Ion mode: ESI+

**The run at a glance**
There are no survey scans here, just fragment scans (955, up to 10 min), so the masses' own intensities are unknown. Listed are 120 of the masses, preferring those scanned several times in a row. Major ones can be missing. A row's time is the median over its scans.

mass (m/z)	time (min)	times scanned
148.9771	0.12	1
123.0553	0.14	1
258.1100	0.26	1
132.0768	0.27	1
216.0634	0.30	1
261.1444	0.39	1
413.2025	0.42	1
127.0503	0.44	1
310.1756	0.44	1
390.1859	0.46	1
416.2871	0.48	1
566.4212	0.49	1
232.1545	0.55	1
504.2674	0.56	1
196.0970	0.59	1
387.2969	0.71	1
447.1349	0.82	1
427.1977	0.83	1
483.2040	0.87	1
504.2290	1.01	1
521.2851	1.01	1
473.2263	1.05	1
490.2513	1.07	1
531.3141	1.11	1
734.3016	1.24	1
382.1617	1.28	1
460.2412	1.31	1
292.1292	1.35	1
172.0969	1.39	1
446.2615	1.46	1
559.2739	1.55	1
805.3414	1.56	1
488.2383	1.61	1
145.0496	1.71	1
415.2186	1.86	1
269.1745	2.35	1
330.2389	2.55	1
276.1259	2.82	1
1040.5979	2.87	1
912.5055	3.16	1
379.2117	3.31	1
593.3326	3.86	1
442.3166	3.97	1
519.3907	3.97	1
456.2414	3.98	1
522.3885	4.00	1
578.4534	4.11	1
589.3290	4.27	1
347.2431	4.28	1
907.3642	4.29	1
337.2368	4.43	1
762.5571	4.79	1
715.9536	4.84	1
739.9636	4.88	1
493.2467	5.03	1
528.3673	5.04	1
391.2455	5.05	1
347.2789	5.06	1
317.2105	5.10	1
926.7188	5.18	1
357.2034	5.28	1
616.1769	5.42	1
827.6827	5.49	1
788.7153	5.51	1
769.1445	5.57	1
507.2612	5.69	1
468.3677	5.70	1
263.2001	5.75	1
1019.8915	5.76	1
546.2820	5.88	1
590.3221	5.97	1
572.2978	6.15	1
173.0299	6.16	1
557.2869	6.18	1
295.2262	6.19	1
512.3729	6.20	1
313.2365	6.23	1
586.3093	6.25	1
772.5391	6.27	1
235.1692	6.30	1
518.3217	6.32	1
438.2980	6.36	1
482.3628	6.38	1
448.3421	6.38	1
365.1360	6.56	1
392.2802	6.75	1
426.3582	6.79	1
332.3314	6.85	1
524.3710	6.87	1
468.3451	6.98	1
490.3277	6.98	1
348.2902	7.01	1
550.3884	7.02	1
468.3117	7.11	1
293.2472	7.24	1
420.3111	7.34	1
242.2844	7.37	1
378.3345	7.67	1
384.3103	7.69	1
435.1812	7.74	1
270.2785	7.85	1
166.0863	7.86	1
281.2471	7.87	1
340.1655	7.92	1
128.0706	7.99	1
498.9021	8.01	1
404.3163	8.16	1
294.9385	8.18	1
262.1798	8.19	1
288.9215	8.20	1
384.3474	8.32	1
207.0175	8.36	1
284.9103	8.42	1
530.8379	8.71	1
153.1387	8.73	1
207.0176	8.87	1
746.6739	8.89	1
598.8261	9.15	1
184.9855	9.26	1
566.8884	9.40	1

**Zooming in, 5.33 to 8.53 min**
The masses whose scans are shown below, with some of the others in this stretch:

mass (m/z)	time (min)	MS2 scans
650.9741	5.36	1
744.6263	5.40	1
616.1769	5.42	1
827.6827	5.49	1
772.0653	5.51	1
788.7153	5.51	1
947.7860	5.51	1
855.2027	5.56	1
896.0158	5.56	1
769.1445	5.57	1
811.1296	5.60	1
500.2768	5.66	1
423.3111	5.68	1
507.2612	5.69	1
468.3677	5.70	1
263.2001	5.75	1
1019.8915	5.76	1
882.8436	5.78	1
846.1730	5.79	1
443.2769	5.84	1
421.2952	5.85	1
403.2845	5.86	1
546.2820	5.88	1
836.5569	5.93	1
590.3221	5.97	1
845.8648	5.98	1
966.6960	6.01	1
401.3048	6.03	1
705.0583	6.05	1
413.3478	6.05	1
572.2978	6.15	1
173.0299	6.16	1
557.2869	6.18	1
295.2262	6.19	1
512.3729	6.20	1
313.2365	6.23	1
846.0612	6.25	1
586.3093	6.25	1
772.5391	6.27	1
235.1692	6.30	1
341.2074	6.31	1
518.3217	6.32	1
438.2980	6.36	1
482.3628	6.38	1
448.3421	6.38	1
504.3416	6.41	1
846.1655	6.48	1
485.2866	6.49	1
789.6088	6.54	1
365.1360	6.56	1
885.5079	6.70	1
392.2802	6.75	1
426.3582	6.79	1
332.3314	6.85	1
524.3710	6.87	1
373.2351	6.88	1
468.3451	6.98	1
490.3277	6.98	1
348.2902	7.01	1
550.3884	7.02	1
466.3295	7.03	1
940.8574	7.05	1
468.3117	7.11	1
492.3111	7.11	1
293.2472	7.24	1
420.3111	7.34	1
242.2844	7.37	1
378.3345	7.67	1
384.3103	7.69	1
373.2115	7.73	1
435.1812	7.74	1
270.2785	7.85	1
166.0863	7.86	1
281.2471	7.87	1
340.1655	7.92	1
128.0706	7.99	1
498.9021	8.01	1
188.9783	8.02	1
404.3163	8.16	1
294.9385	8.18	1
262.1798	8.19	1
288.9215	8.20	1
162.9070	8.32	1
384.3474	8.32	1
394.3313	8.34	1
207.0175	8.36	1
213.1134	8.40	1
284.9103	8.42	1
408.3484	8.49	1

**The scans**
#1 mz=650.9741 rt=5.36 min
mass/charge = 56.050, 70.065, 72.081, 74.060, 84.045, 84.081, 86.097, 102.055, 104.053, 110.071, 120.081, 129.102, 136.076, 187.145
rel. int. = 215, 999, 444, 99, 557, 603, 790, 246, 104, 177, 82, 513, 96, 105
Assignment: Low-mass fragments fit 136.076 C8H10NO+, 120.081 C8H10N+, 110.071 C5H8N3+, 102.055 C4H8NO2+, 86.097 C5H12N+, 84.081 C5H10N+, 84.045 C4H6NO+, 74.060 C3H8NO+, 72.081 C4H10N+, 70.065 C4H8N+, 56.050 C3H6N+. Often a marker: 110.071 (histidine immonium), 86.097 (leucine or isoleucine immonium), 84.081 (lysine or pipecolate immonium); isomers are possible. Formula: undetermined. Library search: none.

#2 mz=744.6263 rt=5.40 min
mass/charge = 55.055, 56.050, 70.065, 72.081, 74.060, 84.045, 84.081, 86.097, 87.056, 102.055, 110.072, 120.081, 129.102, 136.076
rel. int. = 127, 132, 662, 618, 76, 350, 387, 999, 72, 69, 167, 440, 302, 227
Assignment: Low-mass fragments fit 136.076 C8H10NO+, 129.102 C6H13N2O+, 120.081 C8H10N+, 102.055 C4H8NO2+, 87.056 C3H7N2O+, 86.097 C5H12N+, 84.081 C5H10N+, 84.045 C4H6NO+, 74.060 C3H8NO+, 72.081 C4H10N+, 70.065 C4H8N+, 56.050 C3H6N+, 55.055 C4H7+. Often a marker: 136.076 (tyrosine immonium), 120.081 (phenylalanine immonium), 86.097 (leucine or isoleucine immonium); isomers are possible. Formula: undetermined. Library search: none.

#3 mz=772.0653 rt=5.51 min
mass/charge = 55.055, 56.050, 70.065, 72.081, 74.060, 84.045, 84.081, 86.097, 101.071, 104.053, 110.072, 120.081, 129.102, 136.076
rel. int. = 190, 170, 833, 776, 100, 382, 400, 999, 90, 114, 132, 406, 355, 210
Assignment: Low-mass fragments fit 136.076 C8H10NO+, 129.102 C6H13N2O+, 120.081 C8H10N+, 110.072 C5H8N3+, 101.071 C4H9N2O+, 86.097 C5H12N+, 84.081 C5H10N+, 84.045 C4H6NO+, 74.060 C3H8NO+, 72.081 C4H10N+, 70.065 C4H8N+, 56.050 C3H6N+, 55.055 C4H7+. Often a marker: 136.076 (tyrosine immonium), 120.081 (phenylalanine immonium), 86.097 (leucine or isoleucine immonium); isomers are possible. Formula: undetermined. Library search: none.

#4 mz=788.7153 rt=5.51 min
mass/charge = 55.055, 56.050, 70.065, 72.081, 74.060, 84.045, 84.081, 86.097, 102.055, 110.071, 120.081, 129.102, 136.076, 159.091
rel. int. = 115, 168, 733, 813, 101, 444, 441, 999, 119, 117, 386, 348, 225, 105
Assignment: Low-mass fragments fit 136.076 C8H10NO+, 129.102 C6H13N2O+, 120.081 C8H10N+, 110.071 C5H8N3+, 102.055 C4H8NO2+, 86.097 C5H12N+, 84.081 C5H10N+, 84.045 C4H6NO+, 74.060 C3H8NO+, 72.081 C4H10N+, 70.065 C4H8N+, 56.050 C3H6N+, 55.055 C4H7+. Often a marker: 136.076 (tyrosine immonium), 120.081 (phenylalanine immonium), 84.081 (lysine or pipecolate immonium); isomers are possible. Formula: undetermined. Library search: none.

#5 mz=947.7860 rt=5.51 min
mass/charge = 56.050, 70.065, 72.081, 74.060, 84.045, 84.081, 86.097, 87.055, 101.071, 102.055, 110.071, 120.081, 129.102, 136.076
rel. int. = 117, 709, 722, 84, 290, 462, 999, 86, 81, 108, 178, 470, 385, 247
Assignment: Low-mass fragments fit 136.076 C8H10NO+, 129.102 C6H13N2O+, 120.081 C8H10N+, 110.071 C5H8N3+, 102.055 C4H8NO2+, 101.071 C4H9N2O+, 87.055 C3H7N2O+, 86.097 C5H12N+, 84.081 C5H10N+, 84.045 C4H6NO+, 74.060 C3H8NO+, 72.081 C4H10N+, 70.065 C4H8N+, 56.050 C3H6N+. Often a marker: 136.076 (tyrosine immonium), 120.081 (phenylalanine immonium), 110.071 (histidine immonium); isomers are possible. Formula: undetermined. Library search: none.

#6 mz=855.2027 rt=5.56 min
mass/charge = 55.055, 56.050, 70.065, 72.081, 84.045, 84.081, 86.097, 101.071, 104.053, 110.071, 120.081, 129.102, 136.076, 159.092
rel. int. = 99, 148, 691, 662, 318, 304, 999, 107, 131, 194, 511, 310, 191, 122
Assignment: Low-mass fragments fit 159.092 C10H11N2+, 136.076 C8H10NO+, 129.102 C6H13N2O+, 120.081 C8H10N+, 110.071 C5H8N3+, 101.071 C4H9N2O+, 86.097 C5H12N+, 84.081 C5H10N+, 84.045 C4H6NO+, 72.081 C4H10N+, 70.065 C4H8N+, 56.050 C3H6N+, 55.055 C4H7+. Often a marker: 136.076 (tyrosine immonium), 120.081 (phenylalanine immonium), 110.071 (histidine immonium); isomers are possible. Formula: undetermined. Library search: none.

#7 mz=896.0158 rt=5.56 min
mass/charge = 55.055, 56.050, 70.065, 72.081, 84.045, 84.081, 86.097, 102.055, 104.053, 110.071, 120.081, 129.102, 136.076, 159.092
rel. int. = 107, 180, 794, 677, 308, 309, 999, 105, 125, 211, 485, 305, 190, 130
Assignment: Low-mass fragments fit 159.092 C10H11N2+, 136.076 C8H10NO+, 129.102 C6H13N2O+, 120.081 C8H10N+, 110.071 C5H8N3+, 102.055 C4H8NO2+, 86.097 C5H12N+, 84.081 C5H10N+, 84.045 C4H6NO+, 72.081 C4H10N+, 70.065 C4H8N+, 56.050 C3H6N+, 55.055 C4H7+. Often a marker: 136.076 (tyrosine immonium), 120.081 (phenylalanine immonium), 110.071 (histidine immonium); isomers are possible. Formula: undetermined. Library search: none.

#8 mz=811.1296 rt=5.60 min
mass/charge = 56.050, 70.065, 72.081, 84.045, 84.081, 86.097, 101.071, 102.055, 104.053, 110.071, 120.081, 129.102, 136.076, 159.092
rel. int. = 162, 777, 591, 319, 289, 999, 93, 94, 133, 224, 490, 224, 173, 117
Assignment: Low-mass fragments fit 159.092 C10H11N2+, 136.076 C8H10NO+, 129.102 C6H13N2O+, 120.081 C8H10N+, 110.071 C5H8N3+, 102.055 C4H8NO2+, 101.071 C4H9N2O+, 86.097 C5H12N+, 84.081 C5H10N+, 84.045 C4H6NO+, 72.081 C4H10N+, 70.065 C4H8N+, 56.050 C3H6N+. Often a marker: 136.076 (tyrosine immonium), 120.081 (phenylalanine immonium), 110.071 (histidine immonium); isomers are possible. Formula: undetermined. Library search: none.

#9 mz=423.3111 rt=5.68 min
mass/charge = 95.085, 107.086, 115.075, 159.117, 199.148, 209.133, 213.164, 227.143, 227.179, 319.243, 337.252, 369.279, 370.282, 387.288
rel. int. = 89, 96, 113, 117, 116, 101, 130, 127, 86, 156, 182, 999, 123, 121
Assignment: Level 2: Cholic Acid, Methyl Ester | C25H42O5 | [M+H]+ | C1CC(C(C)CCC(=O)OC)C2(C)C(O)CC3C(C(O)CC4CC(O)CCC43C)C12.
Annotated peaks: 95.085 C7H11+ | 107.086 C8H11+ | 115.075 C6H11O2+ from *C(C)CCC(=O)OC | 159.117 C12H15+ | 199.148 C15H19+ | 209.133 C16H17+ | 213.164 C16H21+ | 227.143 C16H19O+ | 227.179 C17H23+ | 319.243 C24H31+ | 337.252 C24H33O+ | 369.279 C25H37O2+ | 387.288 C25H39O3+

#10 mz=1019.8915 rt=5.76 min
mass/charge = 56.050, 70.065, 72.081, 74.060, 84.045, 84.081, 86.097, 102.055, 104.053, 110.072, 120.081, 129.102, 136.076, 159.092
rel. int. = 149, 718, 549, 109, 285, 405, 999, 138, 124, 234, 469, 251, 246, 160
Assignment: Low-mass fragments fit 159.092 C10H11N2+, 136.076 C8H10NO+, 129.102 C6H13N2O+, 120.081 C8H10N+, 110.072 C5H8N3+, 102.055 C4H8NO2+, 86.097 C5H12N+, 84.081 C5H10N+, 84.045 C4H6NO+, 74.060 C3H8NO+, 72.081 C4H10N+, 70.065 C4H8N+, 56.050 C3H6N+. Often a marker: 159.092 (tryptophan immonium), 136.076 (tyrosine immonium), 120.081 (phenylalanine immonium); isomers are possible. Formula: undetermined. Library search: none.

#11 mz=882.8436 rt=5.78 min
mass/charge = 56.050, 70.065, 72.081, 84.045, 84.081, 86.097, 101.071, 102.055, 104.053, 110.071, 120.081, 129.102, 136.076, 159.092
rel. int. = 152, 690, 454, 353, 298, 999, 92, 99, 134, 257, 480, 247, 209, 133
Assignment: Low-mass fragments fit 159.092 C10H11N2+, 136.076 C8H10NO+, 129.102 C6H13N2O+, 120.081 C8H10N+, 110.071 C5H8N3+, 102.055 C4H8NO2+, 101.071 C4H9N2O+, 86.097 C5H12N+, 84.081 C5H10N+, 84.045 C4H6NO+, 72.081 C4H10N+, 70.065 C4H8N+, 56.050 C3H6N+. Often a marker: 136.076 (tyrosine immonium), 120.081 (phenylalanine immonium), 110.071 (histidine immonium); isomers are possible. Formula: undetermined. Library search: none.

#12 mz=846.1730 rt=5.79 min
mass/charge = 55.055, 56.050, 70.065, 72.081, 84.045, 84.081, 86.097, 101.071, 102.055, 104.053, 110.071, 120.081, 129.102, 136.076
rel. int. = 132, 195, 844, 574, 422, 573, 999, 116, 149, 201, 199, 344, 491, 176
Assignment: Low-mass fragments fit 136.076 C8H10NO+, 129.102 C6H13N2O+, 120.081 C8H10N+, 110.071 C5H8N3+, 102.055 C4H8NO2+, 101.071 C4H9N2O+, 86.097 C5H12N+, 84.081 C5H10N+, 84.045 C4H6NO+, 72.081 C4H10N+, 70.065 C4H8N+, 56.050 C3H6N+, 55.055 C4H7+. Often a marker: 136.076 (tyrosine immonium), 120.081 (phenylalanine immonium), 110.071 (histidine immonium); isomers are possible. Formula: undetermined. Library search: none.

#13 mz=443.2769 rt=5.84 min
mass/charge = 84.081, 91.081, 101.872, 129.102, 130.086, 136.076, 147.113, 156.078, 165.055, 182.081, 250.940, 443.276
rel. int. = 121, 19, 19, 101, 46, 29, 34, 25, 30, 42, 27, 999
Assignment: Low-mass fragments fit 147.113 C6H15N2O2+, 136.076 C8H10NO+, 130.086 C6H12NO2+, 129.102 C6H13N2O+, 84.081 C5H10N+. Often a marker: 136.076 (tyrosine immonium), 84.081 (lysine or pipecolate immonium); isomers are possible. Formula: undetermined. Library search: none.

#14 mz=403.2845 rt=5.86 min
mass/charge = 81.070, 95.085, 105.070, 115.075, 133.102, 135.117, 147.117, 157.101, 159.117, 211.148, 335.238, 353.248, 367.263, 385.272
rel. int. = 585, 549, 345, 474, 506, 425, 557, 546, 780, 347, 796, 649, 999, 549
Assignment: C25H38O4, [M+H]+: COC(=O)CCC(C)C1CCC2C3CC(=O)C4CC(=O)CCC4(C)C3CCC12C or an isomer (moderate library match).
Annotated peaks: 95.085 C7H11+ | 105.070 C8H9+ | 115.075 C6H11O2+ | 133.102 C10H13+ | 135.117 C10H15+ | 147.117 C11H15+ | 157.101 C12H13+ | 159.117 C12H15+ | 211.148 C16H19+ | 335.238 C24H31O+ | 353.248 C24H33O2+ | 367.263 C25H35O2+

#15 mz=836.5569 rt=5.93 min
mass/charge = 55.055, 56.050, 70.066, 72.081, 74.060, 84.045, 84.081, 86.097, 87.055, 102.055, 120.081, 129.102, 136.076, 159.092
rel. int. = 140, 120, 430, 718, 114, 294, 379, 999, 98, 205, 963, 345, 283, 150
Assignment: Low-mass fragments fit 159.092 C10H11N2+, 136.076 C8H10NO+, 129.102 C6H13N2O+, 120.081 C8H10N+, 102.055 C4H8NO2+, 87.055 C3H7N2O+, 86.097 C5H12N+, 84.081 C5H10N+, 84.045 C4H6NO+, 74.060 C3H8NO+, 72.081 C4H10N+, 70.066 C4H8N+, 56.050 C3H6N+, 55.055 C4H7+. Often a marker: 159.092 (tryptophan immonium), 136.076 (tyrosine immonium), 120.081 (phenylalanine immonium); isomers are possible. Formula: undetermined. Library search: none.

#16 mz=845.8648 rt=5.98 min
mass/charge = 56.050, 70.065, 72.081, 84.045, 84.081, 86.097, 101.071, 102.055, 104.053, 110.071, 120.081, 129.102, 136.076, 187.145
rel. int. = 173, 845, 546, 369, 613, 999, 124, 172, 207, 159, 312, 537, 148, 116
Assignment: Low-mass fragments fit 136.076 C8H10NO+, 129.102 C6H13N2O+, 120.081 C8H10N+, 110.071 C5H8N3+, 102.055 C4H8NO2+, 101.071 C4H9N2O+, 86.097 C5H12N+, 84.081 C5H10N+, 84.045 C4H6NO+, 72.081 C4H10N+, 70.065 C4H8N+, 56.050 C3H6N+. Often a marker: 120.081 (phenylalanine immonium), 110.071 (histidine immonium), 86.097 (leucine or isoleucine immonium); isomers are possible. Formula: undetermined. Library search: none.

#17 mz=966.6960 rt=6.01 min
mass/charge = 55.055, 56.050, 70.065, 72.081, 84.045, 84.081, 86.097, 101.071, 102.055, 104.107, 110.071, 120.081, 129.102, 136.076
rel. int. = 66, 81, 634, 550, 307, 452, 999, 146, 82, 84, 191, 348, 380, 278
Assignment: Low-mass fragments fit 136.076 C8H10NO+, 129.102 C6H13N2O+, 120.081 C8H10N+, 110.071 C5H8N3+, 104.107 C5H14NO+, 102.055 C4H8NO2+, 101.071 C4H9N2O+, 86.097 C5H12N+, 84.081 C5H10N+, 84.045 C4H6NO+, 72.081 C4H10N+, 70.065 C4H8N+, 56.050 C3H6N+, 55.055 C4H7+. Often a marker: 136.076 (tyrosine immonium), 120.081 (phenylalanine immonium), 110.071 (histidine immonium); isomers are possible. Formula: undetermined. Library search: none.

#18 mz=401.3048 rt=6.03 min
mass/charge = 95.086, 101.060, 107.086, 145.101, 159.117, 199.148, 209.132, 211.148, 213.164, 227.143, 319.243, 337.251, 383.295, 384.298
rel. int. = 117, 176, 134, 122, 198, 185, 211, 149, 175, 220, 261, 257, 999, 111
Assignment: The ion is C26H41O3+. Estimated probability 1.00.
Annotated peaks: 95.086 C7H11+ | 101.060 C5H9O2+ | 107.086 C8H11+ | 145.101 C11H13+ | 159.117 C12H15+ | 199.148 C15H19+ | 209.132 C16H17+ | 211.148 C16H19+ | 213.164 C16H21+ | 227.143 C16H19O+ | 319.243 C24H31+ | 383.295 C26H39O2+

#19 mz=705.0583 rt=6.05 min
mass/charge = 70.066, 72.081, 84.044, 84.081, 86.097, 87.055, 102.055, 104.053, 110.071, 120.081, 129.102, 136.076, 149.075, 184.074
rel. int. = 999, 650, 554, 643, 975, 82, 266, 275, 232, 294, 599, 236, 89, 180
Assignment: Low-mass fragments fit 129.102 C6H13N2O+, 120.081 C8H10N+, 110.071 C5H8N3+, 102.055 C4H8NO2+, 87.055 C3H7N2O+, 86.097 C5H12N+, 84.081 C5H10N+, 84.044 C4H6NO+, 72.081 C4H10N+, 70.066 C4H8N+. Often a marker: 120.081 (phenylalanine immonium), 110.071 (histidine immonium), 84.081 (lysine or pipecolate immonium); isomers are possible. Formula: undetermined. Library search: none.

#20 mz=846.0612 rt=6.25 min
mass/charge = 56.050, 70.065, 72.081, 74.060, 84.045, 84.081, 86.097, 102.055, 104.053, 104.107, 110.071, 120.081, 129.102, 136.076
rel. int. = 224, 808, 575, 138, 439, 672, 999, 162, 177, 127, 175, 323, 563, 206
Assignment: Low-mass fragments fit 136.076 C8H10NO+, 129.102 C6H13N2O+, 120.081 C8H10N+, 110.071 C5H8N3+, 104.107 C5H14NO+, 102.055 C4H8NO2+, 86.097 C5H12N+, 84.081 C5H10N+, 84.045 C4H6NO+, 74.060 C3H8NO+, 72.081 C4H10N+, 70.065 C4H8N+, 56.050 C3H6N+. Often a marker: 136.076 (tyrosine immonium), 120.081 (phenylalanine immonium), 110.071 (histidine immonium); isomers are possible. Formula: undetermined. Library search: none.

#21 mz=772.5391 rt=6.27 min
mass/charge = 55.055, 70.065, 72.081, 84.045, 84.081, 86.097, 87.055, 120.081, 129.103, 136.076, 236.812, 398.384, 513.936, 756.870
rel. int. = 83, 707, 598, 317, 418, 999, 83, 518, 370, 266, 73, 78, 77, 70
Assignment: Low-mass fragments fit 136.076 C8H10NO+, 129.103 C6H13N2O+, 120.081 C8H10N+, 87.055 C3H7N2O+, 86.097 C5H12N+, 84.081 C5H10N+, 84.045 C4H6NO+, 72.081 C4H10N+, 70.065 C4H8N+, 55.055 C4H7+. Often a marker: 136.076 (tyrosine immonium), 120.081 (phenylalanine immonium), 86.097 (leucine or isoleucine immonium); isomers are possible. Formula: undetermined. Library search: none.

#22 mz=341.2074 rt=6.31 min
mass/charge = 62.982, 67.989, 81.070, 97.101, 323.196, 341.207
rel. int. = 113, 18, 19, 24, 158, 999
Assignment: Best ion formula, uncertain: C17H29N2O5+. This scan alone may not settle the call. Estimated probability 0.82.
Annotated peaks: 67.989 C3O2+• | 81.070 C6H9+ | 97.101 C7H13+ | 323.196 C17H27N2O4+ | 341.207 C17H29N2O5+ (precursor)

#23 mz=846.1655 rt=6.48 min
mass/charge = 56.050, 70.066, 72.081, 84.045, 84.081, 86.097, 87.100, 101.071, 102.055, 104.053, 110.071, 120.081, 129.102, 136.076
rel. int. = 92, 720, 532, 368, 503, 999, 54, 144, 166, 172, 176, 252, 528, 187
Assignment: Low-mass fragments fit 136.076 C8H10NO+, 129.102 C6H13N2O+, 120.081 C8H10N+, 110.071 C5H8N3+, 102.055 C4H8NO2+, 101.071 C4H9N2O+, 86.097 C5H12N+, 84.081 C5H10N+, 84.045 C4H6NO+, 72.081 C4H10N+, 70.066 C4H8N+, 56.050 C3H6N+. Often a marker: 136.076 (tyrosine immonium), 120.081 (phenylalanine immonium), 110.071 (histidine immonium); isomers are possible. Formula: undetermined. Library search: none.

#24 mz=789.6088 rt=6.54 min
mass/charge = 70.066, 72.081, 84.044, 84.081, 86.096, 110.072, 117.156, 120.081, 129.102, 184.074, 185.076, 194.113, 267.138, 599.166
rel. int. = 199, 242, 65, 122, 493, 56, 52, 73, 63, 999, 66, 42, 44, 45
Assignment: Best ion formula, uncertain: C43H86N2O8P+. Estimated probability 0.64.
Annotated peaks: 70.066 C4H8N+ | 72.081 C4H10N+ | 84.044 C4H6NO+ | 84.081 C5H10N+ | 86.096 C5H12N+ | 120.081 C8H10N+ | 129.102 C6H13N2O+ | 184.074 C5H15NO4P+ | 267.138 C18H19O2+

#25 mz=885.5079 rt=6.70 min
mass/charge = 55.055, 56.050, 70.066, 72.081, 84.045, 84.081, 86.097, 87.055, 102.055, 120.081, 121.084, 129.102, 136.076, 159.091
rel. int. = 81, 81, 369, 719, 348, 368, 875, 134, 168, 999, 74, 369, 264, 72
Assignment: Low-mass fragments fit 159.091 C10H11N2+, 136.076 C8H10NO+, 129.102 C6H13N2O+, 120.081 C8H10N+, 102.055 C4H8NO2+, 87.055 C3H7N2O+, 86.097 C5H12N+, 84.081 C5H10N+, 84.045 C4H6NO+, 72.081 C4H10N+, 70.066 C4H8N+, 56.050 C3H6N+, 55.055 C4H7+. Often a marker: 136.076 (tyrosine immonium), 120.081 (phenylalanine immonium), 86.097 (leucine or isoleucine immonium); isomers are possible. Formula: undetermined. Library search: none.

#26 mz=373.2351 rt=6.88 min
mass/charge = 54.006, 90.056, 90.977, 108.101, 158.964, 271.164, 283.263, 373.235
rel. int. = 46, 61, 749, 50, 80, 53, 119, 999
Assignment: Best ion formula, uncertain: C21H34NaO4+. This ion alone may not settle the call.

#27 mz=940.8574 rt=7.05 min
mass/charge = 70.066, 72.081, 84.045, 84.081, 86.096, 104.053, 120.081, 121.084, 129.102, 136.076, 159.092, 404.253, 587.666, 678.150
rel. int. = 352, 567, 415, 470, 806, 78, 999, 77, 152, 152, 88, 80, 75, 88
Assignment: Low-mass fragments fit 159.092 C10H11N2+, 136.076 C8H10NO+, 129.102 C6H13N2O+, 120.081 C8H10N+, 86.096 C5H12N+, 84.081 C5H10N+, 84.045 C4H6NO+, 72.081 C4H10N+, 70.066 C4H8N+. Often a marker: 136.076 (tyrosine immonium), 120.081 (phenylalanine immonium), 86.096 (leucine or isoleucine immonium); isomers are possible. Formula: undetermined. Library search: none.

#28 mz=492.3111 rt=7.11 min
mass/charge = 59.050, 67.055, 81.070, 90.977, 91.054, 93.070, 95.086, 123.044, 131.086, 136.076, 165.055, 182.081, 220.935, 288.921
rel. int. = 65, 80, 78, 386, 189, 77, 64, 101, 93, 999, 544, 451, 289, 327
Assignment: Tentatively the lipid FA 22:6 amide of tyrosine (C31H41NO4, [M+H]+). Estimated probability 0.58.
Annotated peaks: 59.050 C3H7O+ | 67.055 C5H7+ | 81.070 C6H9+ | 91.054 C7H7+ | 93.070 C7H9+ | 95.086 C7H11+ | 123.044 C7H7O2+ | 131.086 C10H11+ | 136.076 C8H10NO+ | 165.055 C9H9O3+ | 182.081 C9H12NO3+

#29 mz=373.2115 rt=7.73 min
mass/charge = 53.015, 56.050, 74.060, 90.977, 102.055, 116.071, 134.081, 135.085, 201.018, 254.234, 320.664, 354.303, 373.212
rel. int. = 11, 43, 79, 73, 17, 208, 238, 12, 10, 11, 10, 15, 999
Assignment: Low-mass fragments fit 134.081 C5H12NO3+, 116.071 C5H10NO2+, 102.055 C4H8NO2+, 74.060 C3H8NO+, 56.050 C3H6N+. Formula candidates: C21H29N2O4+ 0.47. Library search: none.

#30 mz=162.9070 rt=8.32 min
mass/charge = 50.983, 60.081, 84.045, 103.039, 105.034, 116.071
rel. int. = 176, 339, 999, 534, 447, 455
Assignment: Formula: undetermined. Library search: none.

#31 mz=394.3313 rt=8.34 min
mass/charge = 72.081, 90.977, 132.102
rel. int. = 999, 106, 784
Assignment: Tentatively the lipid FA 19:2 amide of valine (C24H43NO3, [M+H]+). Estimated probability 0.55.
Annotated peaks: 72.081 C4H10N+ | 132.102 C6H14NO2+

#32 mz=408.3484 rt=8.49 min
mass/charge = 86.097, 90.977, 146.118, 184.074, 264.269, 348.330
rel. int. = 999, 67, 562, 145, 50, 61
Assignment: Low-mass fragments fit 146.118 C7H16NO2+, 86.097 C5H12N+. Formula candidates: C25H46NO3+ 0.30. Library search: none.

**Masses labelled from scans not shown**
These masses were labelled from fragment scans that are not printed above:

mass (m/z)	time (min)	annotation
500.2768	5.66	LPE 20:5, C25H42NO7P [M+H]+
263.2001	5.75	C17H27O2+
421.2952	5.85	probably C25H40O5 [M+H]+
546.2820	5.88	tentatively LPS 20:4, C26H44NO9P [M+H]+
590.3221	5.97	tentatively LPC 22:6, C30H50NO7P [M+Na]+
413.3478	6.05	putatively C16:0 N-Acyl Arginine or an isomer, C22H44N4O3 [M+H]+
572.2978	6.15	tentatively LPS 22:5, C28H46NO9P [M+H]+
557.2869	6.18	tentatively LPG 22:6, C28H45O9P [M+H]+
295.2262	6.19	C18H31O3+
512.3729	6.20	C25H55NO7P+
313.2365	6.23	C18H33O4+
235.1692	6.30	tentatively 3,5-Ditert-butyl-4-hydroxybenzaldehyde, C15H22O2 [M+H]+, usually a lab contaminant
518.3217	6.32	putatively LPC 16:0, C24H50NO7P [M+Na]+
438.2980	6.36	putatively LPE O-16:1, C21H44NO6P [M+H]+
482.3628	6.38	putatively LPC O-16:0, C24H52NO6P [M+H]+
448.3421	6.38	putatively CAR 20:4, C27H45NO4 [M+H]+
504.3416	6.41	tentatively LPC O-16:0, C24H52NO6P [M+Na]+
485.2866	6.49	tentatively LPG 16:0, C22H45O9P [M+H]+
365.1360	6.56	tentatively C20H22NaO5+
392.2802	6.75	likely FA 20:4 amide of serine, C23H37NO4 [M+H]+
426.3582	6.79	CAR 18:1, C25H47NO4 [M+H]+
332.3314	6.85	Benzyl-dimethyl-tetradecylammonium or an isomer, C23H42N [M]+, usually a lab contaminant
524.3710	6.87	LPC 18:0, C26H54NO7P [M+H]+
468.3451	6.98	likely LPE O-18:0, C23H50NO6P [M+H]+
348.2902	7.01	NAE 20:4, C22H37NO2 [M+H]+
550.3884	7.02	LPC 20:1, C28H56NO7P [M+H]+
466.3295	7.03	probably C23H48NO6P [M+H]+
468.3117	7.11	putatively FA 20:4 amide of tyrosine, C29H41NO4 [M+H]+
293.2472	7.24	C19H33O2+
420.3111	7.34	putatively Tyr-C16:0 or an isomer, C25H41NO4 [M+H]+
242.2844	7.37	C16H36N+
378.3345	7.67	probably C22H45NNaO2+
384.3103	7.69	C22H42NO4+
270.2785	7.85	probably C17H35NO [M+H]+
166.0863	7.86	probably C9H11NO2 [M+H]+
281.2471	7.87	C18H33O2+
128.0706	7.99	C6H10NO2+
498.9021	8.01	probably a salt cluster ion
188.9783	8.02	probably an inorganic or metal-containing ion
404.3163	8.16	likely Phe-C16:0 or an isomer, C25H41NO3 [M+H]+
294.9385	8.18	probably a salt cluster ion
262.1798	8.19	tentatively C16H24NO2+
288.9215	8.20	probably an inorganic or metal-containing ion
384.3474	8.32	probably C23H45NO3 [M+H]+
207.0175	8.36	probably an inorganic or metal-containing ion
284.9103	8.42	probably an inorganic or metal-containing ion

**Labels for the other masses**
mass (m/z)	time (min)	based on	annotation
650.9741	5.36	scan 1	not assigned
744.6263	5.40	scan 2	not assigned
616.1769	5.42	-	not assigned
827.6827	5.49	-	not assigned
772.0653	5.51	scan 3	not assigned
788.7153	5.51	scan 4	not assigned
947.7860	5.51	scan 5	not assigned
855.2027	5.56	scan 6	not assigned
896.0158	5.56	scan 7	not assigned
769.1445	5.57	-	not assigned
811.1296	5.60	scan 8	not assigned
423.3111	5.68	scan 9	putatively Cholic Acid, Methyl Ester, C25H42O5 [M+H]+
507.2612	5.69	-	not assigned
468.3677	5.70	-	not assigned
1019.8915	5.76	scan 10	not assigned
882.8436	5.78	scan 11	not assigned
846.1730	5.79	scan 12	not assigned
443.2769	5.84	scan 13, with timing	probably [M+Na]+ of the molecule that gives 421.2952 (C25H40O5)
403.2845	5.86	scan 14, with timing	tentatively COC(=O)CCC(C)C1CCC2C3CC(=O)C4CC(=O)CCC4(C)C3CCC12C or an isomer, C25H38O4 [M+H]+, though it may just be [M+H-H2O]+ of the molecule that gives 421.2952 (C25H40O5)
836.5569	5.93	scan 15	not assigned
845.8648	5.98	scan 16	not assigned
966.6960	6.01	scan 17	not assigned
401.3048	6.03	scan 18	C26H41O3+
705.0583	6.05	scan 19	not assigned
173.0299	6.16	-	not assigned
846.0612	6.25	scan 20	not assigned
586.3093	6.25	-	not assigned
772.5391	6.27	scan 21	not assigned
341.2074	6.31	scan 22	tentatively C17H29N2O5+
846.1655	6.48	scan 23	not assigned
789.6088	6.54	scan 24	tentatively C43H86N2O8P+
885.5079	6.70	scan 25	not assigned
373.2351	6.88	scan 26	tentatively C21H34NaO4+
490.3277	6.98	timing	probably [M+Na]+ of the molecule that gives 468.3451 (likely LPE O-18:0)
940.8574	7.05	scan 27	not assigned
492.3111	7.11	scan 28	tentatively FA 22:6 amide of tyrosine, C31H41NO4 [M+H]+
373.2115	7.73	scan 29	not assigned
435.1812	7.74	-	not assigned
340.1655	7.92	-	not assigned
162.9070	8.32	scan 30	not assigned
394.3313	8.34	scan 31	tentatively FA 19:2 amide of valine, C24H43NO3 [M+H]+
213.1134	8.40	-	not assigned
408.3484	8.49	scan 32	not assigned

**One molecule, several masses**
- At 5.85 min, 2 masses probably come from one molecule, C25H40O5: 421.2952 [M+H]+ and 443.2769 [M+Na]+.
- At 6.98 min, 2 masses probably come from one molecule, likely LPE O-18:0 (C23H50NO6P): 468.3451 [M+H]+ and 490.3277 [M+Na]+.